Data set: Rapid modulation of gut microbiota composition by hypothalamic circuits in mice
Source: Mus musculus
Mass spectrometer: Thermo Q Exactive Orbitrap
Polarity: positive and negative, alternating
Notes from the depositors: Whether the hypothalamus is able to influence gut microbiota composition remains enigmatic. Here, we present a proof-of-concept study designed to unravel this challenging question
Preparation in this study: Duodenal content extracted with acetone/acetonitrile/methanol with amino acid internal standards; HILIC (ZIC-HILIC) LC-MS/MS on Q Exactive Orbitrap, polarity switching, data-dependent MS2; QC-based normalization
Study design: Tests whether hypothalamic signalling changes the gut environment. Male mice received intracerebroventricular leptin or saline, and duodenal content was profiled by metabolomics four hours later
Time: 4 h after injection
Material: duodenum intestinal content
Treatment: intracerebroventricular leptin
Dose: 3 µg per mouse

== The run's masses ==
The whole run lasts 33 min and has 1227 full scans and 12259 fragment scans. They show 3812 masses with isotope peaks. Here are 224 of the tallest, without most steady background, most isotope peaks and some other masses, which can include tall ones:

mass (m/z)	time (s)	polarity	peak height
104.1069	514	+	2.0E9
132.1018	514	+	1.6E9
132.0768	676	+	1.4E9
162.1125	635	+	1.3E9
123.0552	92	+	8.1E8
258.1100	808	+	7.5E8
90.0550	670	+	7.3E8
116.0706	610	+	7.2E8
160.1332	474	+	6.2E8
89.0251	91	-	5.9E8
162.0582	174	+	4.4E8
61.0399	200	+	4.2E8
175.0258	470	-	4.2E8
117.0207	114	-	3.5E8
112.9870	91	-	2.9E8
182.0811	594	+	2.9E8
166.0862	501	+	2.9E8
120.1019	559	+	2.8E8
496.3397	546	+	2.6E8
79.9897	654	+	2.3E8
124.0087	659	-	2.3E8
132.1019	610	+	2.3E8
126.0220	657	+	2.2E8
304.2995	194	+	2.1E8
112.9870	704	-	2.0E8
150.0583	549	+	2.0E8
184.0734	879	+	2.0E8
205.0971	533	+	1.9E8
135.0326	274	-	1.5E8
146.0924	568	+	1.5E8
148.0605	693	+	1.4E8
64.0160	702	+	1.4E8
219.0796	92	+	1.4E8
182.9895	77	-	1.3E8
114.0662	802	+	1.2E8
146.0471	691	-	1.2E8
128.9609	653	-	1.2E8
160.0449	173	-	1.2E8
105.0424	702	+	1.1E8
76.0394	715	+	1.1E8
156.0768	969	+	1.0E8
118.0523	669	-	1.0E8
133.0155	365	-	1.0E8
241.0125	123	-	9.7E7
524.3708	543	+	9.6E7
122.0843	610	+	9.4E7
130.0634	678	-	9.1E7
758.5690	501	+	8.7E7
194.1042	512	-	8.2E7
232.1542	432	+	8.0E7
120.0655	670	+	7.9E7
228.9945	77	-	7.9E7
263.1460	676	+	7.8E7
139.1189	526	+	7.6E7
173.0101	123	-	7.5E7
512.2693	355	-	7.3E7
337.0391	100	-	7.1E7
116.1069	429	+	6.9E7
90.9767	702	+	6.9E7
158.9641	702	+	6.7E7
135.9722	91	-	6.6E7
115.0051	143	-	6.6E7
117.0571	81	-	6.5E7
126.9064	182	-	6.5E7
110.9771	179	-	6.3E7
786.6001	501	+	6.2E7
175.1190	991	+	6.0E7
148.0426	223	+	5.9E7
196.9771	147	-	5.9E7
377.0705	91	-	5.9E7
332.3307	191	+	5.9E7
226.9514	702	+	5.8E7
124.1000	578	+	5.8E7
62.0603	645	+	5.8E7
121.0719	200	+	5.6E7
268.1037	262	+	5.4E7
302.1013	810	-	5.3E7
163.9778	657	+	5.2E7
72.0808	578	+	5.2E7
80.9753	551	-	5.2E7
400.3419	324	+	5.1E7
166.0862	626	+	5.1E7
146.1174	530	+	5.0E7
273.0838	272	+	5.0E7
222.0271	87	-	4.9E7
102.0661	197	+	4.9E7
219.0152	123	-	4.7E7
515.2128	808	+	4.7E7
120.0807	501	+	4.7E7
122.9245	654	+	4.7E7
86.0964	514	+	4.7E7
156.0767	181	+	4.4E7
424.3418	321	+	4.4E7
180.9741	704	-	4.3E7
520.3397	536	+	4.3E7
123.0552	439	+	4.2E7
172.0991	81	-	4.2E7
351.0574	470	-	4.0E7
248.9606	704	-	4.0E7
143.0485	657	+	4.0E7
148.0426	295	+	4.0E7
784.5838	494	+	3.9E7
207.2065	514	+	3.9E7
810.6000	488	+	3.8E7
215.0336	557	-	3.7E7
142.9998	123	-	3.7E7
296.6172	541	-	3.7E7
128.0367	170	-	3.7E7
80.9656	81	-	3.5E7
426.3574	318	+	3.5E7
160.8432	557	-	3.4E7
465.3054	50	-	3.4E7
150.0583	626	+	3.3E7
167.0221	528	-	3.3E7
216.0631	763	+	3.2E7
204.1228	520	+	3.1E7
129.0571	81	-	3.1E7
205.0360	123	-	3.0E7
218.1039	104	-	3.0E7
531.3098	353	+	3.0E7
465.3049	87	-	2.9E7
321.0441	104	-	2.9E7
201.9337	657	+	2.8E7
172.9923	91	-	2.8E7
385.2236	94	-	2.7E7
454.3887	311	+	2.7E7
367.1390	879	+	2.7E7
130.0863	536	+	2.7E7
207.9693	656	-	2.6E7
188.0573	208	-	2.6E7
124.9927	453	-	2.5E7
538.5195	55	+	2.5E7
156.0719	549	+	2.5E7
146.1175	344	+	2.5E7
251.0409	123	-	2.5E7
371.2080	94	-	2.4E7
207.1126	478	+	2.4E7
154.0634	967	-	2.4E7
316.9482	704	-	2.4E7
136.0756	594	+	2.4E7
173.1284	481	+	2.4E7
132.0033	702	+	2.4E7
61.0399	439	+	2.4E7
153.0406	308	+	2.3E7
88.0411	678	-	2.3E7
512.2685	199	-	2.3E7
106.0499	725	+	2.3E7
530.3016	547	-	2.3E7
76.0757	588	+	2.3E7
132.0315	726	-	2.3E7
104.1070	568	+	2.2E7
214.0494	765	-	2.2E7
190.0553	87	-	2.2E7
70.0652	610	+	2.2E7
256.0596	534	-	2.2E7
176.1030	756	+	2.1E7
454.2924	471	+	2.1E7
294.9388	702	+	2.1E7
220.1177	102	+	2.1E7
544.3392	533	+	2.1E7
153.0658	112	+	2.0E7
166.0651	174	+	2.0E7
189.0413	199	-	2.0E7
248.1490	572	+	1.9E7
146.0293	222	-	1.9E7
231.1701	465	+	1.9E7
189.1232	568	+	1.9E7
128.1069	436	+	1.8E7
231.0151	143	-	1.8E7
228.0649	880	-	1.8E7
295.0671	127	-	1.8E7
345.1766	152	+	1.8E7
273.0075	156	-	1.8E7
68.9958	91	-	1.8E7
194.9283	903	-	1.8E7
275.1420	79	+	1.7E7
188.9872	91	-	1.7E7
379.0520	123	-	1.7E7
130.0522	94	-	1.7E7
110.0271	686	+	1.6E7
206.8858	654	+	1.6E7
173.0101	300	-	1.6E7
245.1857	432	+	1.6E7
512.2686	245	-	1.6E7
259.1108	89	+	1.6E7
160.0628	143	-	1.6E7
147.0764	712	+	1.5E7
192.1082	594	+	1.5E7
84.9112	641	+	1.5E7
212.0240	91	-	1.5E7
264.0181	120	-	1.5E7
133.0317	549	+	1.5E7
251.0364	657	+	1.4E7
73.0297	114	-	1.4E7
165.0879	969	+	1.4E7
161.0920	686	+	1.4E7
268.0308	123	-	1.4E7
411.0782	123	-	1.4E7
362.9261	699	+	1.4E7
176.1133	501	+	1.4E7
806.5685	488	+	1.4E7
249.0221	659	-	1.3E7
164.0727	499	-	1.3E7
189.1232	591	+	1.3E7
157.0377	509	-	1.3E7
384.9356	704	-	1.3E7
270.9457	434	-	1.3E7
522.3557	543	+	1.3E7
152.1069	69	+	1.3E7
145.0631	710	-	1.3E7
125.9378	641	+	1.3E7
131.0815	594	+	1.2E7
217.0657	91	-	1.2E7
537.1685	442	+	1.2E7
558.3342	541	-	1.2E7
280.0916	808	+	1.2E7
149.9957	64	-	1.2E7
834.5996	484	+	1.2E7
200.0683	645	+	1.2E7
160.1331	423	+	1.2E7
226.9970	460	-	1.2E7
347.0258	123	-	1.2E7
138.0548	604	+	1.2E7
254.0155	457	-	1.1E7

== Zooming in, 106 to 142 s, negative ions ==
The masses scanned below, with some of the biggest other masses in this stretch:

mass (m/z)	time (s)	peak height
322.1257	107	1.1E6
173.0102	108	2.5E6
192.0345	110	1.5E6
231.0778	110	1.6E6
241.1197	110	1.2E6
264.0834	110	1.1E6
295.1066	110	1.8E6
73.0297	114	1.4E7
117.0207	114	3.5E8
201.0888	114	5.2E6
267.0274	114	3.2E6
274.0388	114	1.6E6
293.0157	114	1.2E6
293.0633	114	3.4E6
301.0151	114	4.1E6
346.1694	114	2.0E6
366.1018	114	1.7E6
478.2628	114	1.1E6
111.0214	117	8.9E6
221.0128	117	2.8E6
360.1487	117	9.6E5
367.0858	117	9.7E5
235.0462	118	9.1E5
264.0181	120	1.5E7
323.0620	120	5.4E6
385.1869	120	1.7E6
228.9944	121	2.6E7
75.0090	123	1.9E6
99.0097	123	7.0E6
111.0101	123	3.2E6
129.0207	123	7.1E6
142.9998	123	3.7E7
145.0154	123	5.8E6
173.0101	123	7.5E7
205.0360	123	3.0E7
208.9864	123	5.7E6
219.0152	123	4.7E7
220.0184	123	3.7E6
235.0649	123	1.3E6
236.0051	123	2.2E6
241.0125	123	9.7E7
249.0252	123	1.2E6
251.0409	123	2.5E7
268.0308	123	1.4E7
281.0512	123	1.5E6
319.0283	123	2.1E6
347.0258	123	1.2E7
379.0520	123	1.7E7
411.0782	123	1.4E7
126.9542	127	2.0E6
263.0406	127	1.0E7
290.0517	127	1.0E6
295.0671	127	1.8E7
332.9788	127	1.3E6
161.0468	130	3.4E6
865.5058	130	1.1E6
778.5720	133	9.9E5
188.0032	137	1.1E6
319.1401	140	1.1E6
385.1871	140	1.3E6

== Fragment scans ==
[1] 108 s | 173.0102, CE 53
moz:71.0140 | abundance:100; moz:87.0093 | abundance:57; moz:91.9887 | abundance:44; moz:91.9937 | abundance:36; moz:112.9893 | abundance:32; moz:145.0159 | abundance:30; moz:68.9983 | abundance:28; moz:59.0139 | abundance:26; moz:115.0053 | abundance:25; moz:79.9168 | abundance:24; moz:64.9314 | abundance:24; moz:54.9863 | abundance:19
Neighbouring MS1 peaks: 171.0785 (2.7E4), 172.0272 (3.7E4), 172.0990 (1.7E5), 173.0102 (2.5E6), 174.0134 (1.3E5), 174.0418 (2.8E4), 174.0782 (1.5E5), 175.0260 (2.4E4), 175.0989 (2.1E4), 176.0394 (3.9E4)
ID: Ion formula probably C6H5O6-.

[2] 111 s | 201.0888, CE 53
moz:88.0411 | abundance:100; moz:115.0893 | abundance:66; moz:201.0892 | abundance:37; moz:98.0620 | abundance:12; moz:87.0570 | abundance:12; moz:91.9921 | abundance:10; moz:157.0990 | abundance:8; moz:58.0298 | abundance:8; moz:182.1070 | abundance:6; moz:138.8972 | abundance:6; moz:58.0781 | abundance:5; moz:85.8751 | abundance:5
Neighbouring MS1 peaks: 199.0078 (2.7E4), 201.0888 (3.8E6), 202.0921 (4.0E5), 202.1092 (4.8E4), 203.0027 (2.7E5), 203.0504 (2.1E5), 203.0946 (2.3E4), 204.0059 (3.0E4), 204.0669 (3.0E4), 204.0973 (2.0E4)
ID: Likely 2-[[(2S)-2-acetamidopropanoyl]amino]propanoic acid, CC(=O)NC(C)C(=O)NC(C)C(=O)O or a close isomer (C8H14N2O4, [M-H]-). Class: Carboxylic acids and derivatives.
Peak formulas, by exact mass:
- 201.0892 C8H13N2O4- (precursor)
- 157.0990 C7H13N2O2- (loss of CO2)
- 98.0620 C5H8NO- (loss of C3H5NO3)
- 88.0411 C3H6NO2- (loss of C5H7NO2)
- 87.0570 C3H7N2O- (loss of C5H6O3)
- 58.0298 C2H4NO- (loss of C6H9NO3)

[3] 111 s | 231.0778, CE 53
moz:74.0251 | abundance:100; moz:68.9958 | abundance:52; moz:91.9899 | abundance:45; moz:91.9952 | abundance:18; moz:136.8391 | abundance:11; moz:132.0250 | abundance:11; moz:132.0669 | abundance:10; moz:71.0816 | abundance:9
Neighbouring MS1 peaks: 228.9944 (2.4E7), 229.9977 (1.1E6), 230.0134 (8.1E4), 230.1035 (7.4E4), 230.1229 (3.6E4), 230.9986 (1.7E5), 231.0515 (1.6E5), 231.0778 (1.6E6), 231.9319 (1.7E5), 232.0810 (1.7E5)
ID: Not annotated.

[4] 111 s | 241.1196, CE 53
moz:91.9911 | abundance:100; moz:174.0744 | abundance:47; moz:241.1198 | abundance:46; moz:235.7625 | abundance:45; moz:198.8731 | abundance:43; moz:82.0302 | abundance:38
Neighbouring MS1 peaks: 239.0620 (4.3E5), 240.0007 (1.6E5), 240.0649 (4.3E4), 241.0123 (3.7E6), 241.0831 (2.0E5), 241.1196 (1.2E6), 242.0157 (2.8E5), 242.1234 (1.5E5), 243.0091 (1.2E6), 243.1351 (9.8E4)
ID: Ion C11H17N2O4-, likely [M-H]- of C11H18N2O4; structure open. This scan alone may not settle the call. The spectrum may be mixed.
Possible structures for C11H18N2O4 [M-H]- (probability):
- Pyroglutamylleucine, CC(C)CC(NC(=O)C1CCC(=O)N1)C(=O)O (17%)
- PyroglutamylIsoleucine, CCC(C)C(NC(=O)C1CCC(=O)N1)C(=O)O (4%)
- not listed (79%)
Peak formulas, by exact mass:
- 241.1198 C11H17N2O4- (precursor)
- 82.0302 C4H4NO- (loss of C7H13NO3)

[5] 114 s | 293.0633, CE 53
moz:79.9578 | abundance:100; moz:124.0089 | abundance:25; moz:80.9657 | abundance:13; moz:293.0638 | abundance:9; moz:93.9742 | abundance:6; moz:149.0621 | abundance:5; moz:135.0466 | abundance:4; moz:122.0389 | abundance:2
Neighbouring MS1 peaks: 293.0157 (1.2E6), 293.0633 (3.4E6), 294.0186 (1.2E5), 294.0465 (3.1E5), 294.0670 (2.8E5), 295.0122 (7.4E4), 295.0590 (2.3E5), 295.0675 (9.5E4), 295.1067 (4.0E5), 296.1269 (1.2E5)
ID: Tentative formulas, best first: C10H17N2O4S2-, score 0.17.

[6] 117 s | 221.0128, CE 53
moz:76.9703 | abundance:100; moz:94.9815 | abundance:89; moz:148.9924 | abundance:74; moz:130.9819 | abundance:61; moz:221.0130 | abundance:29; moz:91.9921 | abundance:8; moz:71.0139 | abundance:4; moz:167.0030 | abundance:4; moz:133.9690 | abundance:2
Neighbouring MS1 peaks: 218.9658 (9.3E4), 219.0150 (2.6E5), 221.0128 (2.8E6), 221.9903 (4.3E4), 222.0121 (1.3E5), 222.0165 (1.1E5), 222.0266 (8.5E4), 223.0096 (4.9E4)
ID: Likely inorganic or metal-containing ion.

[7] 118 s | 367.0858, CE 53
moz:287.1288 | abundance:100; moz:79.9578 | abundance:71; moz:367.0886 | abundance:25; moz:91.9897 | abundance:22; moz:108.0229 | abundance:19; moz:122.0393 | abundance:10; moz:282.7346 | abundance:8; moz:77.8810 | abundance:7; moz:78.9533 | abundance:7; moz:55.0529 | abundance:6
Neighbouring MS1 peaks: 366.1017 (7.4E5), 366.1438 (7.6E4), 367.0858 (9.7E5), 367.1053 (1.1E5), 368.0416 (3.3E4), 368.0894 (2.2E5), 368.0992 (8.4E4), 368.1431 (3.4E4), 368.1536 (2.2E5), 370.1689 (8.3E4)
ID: Tentative formulas, best first: C17H19O7S-, score 0.68. Top candidate: [M-H]- of C17H20O7S. Precursor loses SO3 to 287.1288.

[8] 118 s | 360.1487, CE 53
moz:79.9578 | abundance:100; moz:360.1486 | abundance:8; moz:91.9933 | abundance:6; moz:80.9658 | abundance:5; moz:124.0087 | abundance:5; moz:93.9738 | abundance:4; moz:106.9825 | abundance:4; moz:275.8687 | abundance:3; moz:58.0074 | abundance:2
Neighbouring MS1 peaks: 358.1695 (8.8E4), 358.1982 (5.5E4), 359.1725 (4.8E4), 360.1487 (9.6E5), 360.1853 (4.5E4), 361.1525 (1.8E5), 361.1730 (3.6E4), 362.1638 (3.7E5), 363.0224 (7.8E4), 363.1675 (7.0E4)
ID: Tentative formulas, best first: C16H26NO6S-, score 0.36.

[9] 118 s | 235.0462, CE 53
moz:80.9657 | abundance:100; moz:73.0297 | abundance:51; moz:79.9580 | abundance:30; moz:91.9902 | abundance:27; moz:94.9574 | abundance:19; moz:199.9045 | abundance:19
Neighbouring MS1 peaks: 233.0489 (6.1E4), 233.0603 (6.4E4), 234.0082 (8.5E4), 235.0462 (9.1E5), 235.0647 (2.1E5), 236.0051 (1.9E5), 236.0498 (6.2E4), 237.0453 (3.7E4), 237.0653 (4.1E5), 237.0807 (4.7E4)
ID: Likely inorganic or metal-containing ion.

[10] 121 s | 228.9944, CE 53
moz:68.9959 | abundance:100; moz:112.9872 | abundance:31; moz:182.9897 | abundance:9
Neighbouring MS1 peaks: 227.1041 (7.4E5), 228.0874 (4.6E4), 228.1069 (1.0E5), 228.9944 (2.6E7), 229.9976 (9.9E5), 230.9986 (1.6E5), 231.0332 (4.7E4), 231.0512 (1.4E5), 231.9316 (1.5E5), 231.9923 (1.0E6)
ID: Ion formula probably C4H3F6O4-.
Peak formulas, by exact mass:
- 182.9897 C3HF6O2- (loss of CH2O2)
- 68.9959 CF3- (loss of C3H3F3O4)

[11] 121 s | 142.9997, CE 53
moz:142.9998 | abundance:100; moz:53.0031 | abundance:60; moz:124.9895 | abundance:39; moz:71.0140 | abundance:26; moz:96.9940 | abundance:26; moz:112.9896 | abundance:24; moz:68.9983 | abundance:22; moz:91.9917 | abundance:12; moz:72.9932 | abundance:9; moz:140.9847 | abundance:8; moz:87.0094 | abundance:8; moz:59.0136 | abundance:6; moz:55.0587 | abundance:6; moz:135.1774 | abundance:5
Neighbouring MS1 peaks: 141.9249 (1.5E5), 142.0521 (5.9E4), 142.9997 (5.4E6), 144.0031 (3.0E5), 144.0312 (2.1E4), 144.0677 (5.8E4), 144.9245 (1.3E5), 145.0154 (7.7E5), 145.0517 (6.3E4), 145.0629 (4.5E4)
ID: Precursor loses H2O to 124.9895, CH2O to 112.9896, CH2O2 to 96.9940, C2H2O3 to 68.9983. Small ions: 72.9932 C2HO3-, 71.0140 C3H3O2-.

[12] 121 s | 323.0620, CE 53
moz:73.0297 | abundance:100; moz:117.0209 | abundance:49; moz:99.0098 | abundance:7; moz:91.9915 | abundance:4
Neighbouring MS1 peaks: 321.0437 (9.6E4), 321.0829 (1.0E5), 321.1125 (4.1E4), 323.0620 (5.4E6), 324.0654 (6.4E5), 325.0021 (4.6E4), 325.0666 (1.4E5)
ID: Ion formula probably C11H15O11-. Another ion of the same compound would help confirm this.
Peak formulas, by exact mass:
- 99.0098 C4H3O3-
- 73.0297 C3H5O2-

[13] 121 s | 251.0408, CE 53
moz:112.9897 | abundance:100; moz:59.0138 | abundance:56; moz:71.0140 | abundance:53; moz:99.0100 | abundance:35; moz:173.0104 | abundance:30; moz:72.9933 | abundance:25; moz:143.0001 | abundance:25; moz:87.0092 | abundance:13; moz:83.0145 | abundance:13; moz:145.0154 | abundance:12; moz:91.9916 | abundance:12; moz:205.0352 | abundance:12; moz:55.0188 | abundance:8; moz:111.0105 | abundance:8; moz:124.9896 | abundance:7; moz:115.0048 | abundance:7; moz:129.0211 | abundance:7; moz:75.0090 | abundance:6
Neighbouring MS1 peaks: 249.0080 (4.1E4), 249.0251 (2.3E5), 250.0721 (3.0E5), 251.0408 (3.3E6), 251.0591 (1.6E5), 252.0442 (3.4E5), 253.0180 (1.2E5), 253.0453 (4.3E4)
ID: Ion formula probably C8H11O9-.

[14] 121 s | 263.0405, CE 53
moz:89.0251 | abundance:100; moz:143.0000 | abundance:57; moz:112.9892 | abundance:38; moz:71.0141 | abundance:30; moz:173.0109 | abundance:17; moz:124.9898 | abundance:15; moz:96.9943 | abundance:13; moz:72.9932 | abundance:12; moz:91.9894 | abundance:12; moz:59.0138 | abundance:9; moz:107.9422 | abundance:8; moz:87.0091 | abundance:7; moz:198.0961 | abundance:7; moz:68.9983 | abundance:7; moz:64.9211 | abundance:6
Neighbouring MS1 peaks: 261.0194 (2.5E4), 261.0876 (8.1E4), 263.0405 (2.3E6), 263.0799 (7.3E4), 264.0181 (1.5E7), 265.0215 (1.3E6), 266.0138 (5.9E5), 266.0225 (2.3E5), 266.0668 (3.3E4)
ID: Small ions: 87.0091 C3H3O3-, 72.9932 C2HO3-, 71.0141 C3H3O2-, 59.0138 C2H3O2-.

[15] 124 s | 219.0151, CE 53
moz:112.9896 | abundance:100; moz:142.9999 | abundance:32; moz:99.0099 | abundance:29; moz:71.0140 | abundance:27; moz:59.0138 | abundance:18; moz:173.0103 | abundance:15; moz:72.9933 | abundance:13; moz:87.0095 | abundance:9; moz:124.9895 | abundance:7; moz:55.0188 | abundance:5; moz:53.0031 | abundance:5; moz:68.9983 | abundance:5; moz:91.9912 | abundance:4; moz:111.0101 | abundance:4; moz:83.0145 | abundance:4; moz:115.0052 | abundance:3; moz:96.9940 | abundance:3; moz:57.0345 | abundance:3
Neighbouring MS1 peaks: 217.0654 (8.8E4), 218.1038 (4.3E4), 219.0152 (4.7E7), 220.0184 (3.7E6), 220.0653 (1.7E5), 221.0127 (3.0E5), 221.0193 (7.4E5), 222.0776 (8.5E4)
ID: Ion formula C7H7O8-; adduct and structure open.

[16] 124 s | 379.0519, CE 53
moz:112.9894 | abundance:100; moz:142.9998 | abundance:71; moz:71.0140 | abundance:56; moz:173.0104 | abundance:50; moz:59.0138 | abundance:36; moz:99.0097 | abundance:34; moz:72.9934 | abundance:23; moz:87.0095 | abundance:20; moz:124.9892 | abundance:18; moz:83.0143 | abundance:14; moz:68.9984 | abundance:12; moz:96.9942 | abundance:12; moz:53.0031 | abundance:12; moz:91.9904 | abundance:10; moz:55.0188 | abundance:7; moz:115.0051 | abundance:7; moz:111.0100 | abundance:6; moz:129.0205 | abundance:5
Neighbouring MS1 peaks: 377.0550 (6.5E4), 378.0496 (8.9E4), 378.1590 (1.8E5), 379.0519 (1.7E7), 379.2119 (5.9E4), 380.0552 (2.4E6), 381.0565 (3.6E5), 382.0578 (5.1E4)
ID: Small ions: 83.0143 C4H3O2-, 72.9934 C2HO3-, 71.0140 C3H3O2-, 59.0138 C2H3O2-, 55.0188 C3H3O-.

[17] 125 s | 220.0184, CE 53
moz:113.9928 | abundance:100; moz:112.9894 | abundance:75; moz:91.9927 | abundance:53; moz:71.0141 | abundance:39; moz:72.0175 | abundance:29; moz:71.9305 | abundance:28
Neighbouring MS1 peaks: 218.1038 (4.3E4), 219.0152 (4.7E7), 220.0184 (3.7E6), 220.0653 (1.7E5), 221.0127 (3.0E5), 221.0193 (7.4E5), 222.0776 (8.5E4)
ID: Ion formula probably C7H7O8-. What was isolated is the M+1 isotope of that ion.

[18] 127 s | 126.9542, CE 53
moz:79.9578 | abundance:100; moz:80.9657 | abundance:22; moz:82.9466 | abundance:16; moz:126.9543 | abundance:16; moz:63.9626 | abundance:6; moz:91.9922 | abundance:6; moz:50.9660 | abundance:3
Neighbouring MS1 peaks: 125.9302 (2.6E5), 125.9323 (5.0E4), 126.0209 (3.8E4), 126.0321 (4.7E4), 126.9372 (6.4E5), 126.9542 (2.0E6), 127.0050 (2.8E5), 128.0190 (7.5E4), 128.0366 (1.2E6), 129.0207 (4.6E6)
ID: Likely inorganic or metal-containing ion.

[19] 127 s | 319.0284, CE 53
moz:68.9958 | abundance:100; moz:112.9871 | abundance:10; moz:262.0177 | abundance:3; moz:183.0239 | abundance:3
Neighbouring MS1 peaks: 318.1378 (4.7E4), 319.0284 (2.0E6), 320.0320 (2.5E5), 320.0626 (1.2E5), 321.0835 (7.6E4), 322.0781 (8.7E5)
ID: Elutes with scan 13, and the two masses fit one molecule, C7H10O7, as [M+HCOO]- there and [M+HCOO+HCOONa]- here. Without that clue: Ion formula probably C9H10F3O9-. Another ion of the same compound would help confirm this.
Peak formulas, by exact mass:
- 68.9958 CF3-

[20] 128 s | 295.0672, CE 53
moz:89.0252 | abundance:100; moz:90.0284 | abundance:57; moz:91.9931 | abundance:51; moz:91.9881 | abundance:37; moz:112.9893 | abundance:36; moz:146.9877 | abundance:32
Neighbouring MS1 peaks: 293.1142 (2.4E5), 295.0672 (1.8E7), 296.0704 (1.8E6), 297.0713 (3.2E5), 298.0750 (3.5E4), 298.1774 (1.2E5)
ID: Ion formula probably C10H15O10-. This scan alone may not settle the call. Much of the strong signal is not assigned to this ion.

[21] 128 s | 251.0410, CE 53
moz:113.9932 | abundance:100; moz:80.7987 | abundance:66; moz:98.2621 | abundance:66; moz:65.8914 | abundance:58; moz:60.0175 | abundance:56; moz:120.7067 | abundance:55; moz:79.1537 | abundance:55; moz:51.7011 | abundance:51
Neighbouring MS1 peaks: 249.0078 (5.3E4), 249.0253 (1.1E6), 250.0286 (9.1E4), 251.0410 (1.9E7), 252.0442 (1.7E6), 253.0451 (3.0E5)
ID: Ion formula C8H11O9-; adduct and structure open. Another ion of the same compound would help confirm this. Much of the strong signal is not assigned to this ion.

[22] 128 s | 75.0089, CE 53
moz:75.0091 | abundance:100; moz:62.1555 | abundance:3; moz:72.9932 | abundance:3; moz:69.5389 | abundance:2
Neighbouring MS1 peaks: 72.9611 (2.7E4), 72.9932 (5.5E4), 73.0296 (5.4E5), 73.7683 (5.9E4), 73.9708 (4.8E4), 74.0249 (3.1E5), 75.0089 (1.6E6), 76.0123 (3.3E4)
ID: Ion formula C2H3O3-; adduct and structure open. This scan alone may not settle the call.

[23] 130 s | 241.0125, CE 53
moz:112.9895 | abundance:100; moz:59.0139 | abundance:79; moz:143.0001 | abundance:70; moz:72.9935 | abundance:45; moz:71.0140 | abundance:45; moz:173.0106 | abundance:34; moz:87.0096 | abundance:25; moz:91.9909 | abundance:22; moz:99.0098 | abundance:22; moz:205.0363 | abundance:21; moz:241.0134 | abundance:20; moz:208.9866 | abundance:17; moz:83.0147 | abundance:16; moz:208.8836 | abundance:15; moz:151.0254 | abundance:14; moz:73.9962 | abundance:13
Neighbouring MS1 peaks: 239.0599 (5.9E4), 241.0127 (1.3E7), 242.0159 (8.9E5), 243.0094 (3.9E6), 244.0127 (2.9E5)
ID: Appears at about the same time as scan 13, and the two masses fit one molecule, C7H10O7, as [M+HCOO]- there and [M+Cl]- here. The ion is then C7H10ClO7-.
Peak formulas, by exact mass:
- 241.0134 C7H10ClO7- (precursor)
- 208.9866 C6H6ClO6- (loss of CH4O)
- 205.0363 C7H9O7- (loss of HCl)
- 151.0254 C4H7O6- (loss of C3H3ClO)
- 99.0098 C4H3O3- (loss of C3H7ClO4)
- 87.0096 C3H3O3- (loss of C4H7ClO4)
- 83.0147 C4H3O2- (loss of C3H7ClO5)
- 72.9935 C2HO3- (loss of C5H9ClO4)
- 71.0140 C3H3O2- (loss of C4H7ClO5)
- 59.0139 C2H3O2- (loss of C5H7ClO5)

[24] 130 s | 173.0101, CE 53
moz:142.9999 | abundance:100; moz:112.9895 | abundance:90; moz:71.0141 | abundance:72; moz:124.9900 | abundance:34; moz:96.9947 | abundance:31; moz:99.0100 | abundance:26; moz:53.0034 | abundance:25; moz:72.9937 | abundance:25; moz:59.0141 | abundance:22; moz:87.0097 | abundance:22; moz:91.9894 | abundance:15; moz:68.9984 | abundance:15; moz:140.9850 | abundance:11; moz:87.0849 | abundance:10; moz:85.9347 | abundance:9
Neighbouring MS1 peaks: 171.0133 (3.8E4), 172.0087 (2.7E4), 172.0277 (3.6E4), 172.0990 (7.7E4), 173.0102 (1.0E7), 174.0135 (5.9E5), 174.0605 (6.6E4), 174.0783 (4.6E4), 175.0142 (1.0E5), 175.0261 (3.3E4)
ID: Elutes with scan 15, and the two masses fit one molecule, C6H6O6, as [M+HCOO]- there and [M-H]- here. Without that clue: Precursor loses CH2O to 142.9999, C2H4O2 to 112.9895, C2H2O3 to 99.0100, C3H2O3 to 87.0097. Small ions: 71.0141 C3H3O2-, 59.0141 C2H3O2-.

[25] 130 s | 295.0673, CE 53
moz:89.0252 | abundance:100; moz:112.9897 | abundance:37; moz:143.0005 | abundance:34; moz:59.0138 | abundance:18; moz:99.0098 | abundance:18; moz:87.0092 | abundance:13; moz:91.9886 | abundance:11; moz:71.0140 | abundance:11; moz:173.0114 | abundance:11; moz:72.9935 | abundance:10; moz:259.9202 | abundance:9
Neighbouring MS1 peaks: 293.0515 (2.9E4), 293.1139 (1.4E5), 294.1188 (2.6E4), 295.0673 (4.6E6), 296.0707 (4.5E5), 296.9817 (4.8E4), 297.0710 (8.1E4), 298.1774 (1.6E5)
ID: Ion C10H15O10-, likely [M-H]- of C10H16O10; structure open.
Peak formulas, by exact mass:
- 99.0098 C4H3O3- (loss of C6H12O7)
- 89.0252 C3H5O3-
- 87.0092 C3H3O3-
- 72.9935 C2HO3-
- 71.0140 C3H3O2-
- 59.0138 C2H3O2-

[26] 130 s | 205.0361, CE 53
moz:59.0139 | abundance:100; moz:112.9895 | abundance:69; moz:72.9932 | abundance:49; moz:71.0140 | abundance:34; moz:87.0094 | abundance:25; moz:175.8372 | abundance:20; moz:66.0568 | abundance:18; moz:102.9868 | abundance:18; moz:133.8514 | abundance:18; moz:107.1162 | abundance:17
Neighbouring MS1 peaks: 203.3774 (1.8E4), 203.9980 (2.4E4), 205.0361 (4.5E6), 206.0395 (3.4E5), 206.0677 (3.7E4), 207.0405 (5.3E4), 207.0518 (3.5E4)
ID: Elutes with scan 13, and the two masses fit one molecule, C7H10O7, as [M+HCOO]- there and [M-H]- here. So this ion is probably C7H9O7-.
Peak formulas, by exact mass:
- 87.0094 C3H3O3- (loss of C4H6O4)
- 72.9932 C2HO3- (loss of C5H8O4)
- 71.0140 C3H3O2- (loss of C4H6O5)
- 59.0139 C2H3O2- (loss of C5H6O5)

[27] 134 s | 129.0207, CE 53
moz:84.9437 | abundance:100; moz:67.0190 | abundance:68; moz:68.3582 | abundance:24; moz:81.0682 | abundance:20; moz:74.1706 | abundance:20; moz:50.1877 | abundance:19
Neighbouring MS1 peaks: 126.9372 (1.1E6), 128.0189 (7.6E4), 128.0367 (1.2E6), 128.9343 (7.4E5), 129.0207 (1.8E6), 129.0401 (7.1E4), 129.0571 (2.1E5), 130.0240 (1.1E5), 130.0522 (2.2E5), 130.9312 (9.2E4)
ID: Likely inorganic or metal-containing ion. This scan alone may not settle the call.

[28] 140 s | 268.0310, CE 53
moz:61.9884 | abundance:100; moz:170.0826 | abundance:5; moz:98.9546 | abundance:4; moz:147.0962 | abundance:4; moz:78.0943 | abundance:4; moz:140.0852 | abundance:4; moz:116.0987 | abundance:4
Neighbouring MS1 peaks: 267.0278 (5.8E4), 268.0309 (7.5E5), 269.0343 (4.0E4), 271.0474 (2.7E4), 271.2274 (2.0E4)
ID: This mass peaks at the same time as that of scan 13, and the two masses fit one molecule, C7H10O7, as [M+HCOO]- there and [M+NO3]- here. Without that clue: Tentative formulas, best first: C7H10NO10-, score 0.61.

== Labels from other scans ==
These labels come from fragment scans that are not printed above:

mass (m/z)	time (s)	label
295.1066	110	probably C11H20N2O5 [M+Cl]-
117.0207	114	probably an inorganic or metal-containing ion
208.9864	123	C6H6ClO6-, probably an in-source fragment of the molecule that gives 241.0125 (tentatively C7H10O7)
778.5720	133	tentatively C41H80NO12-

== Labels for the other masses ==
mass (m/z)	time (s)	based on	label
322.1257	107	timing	probably [M+NO3]- of the molecule that gives 295.1066 (C11H20N2O5)
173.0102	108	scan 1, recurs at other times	tentatively C6H5O6- (perhaps background, or a peak's tail)
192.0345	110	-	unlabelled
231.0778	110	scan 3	unlabelled
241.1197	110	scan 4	probably C11H18N2O4 [M-H]- (the spectrum may be mixed)
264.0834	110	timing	probably [M+NO3]- of the molecule that gives 201.0888 (C8H14N2O4)
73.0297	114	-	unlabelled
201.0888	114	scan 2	likely 2-[[(2S)-2-acetamidopropanoyl]amino]propanoic acid or an isomer, C8H14N2O4 [M-H]-
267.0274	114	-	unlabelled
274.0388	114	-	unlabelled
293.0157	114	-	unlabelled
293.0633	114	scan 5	unlabelled
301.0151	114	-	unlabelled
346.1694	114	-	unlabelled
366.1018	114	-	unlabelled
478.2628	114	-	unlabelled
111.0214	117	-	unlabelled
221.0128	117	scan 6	probably an inorganic or metal-containing ion
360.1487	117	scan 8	unlabelled
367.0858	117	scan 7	unlabelled
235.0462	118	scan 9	probably an inorganic or metal-containing ion
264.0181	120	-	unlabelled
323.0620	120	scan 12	tentatively C11H15O11-
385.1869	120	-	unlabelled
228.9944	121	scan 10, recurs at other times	tentatively C4H3F6O4- (perhaps background, or a peak's tail)
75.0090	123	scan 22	probably C2H3O3-
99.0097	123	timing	probably an in-source fragment of the molecule that gives 241.0125 (tentatively C7H10O7)
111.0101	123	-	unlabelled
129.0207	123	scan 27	probably an inorganic or metal-containing ion
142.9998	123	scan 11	unlabelled
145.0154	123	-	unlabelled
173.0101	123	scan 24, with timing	probably [M-H]- of the molecule that gives 219.0152 (C6H6O6)
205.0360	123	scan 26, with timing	probably [M-H]- of the molecule that gives 241.0125 (tentatively C7H10O7)
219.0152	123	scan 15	probably C7H7O8-, which with 173.0101, 236.0051 and 347.0258 fits [M+HCOO]- of C6H6O6
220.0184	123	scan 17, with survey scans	probably an isotope peak of 219.0152
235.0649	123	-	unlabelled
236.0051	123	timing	probably [M+NO3]- of the molecule that gives 219.0152 (C6H6O6)
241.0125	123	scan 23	tentatively C7H10ClO7-, which with 205.0360, 251.0409, 268.0308, 319.0283, 411.0782, 99.0097 and 208.9864 fits [M+Cl]- of C7H10O7
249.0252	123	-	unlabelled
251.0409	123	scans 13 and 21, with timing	probably [M+HCOO]- of the molecule that gives 241.0125 (tentatively C7H10O7)
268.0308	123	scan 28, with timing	probably [M+NO3]- of the molecule that gives 241.0125 (tentatively C7H10O7)
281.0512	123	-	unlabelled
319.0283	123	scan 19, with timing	probably [M+CF3COO]- of the molecule that gives 241.0125 (tentatively C7H10O7)
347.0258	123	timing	probably [2M-H]- of the molecule that gives 219.0152 (C6H6O6)
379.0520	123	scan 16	unlabelled
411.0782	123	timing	probably [2M-H]- of the molecule that gives 241.0125 (tentatively C7H10O7)
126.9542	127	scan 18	probably an inorganic or metal-containing ion
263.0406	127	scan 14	unlabelled
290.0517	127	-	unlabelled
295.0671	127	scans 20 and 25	probably C10H16O10 [M-H]-
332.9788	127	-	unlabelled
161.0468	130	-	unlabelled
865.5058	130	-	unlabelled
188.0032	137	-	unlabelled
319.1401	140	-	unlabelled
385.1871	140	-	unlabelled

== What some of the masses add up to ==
- At 110 s, 2 masses probably come from one molecule, C11H20N2O5: 295.1066 [M+Cl]- and 322.1257 [M+NO3]-.
- At 114 s, 2 masses probably come from one molecule, likely 2-[[(2S)-2-acetamidopropanoyl]amino]propanoic acid or an isomer (C8H14N2O4): 201.0888 [M-H]- and 264.0834 [M+NO3]-.
- At 123 s, 8 masses probably come from one molecule, C7H10O7: 241.0125 [M+Cl]-, 205.0360 [M-H]-, 251.0409 [M+HCOO]-, 268.0308 [M+NO3]-, 319.0283 [M+CF3COO]-, 411.0782 [2M-H]-, 99.0097 fragment and 208.9864 fragment.
- At 123 s, 4 masses probably come from one molecule, C6H6O6: 219.0152 [M+HCOO]-, 173.0101 [M-H]-, 236.0051 [M+NO3]- and 347.0258 [2M-H]-.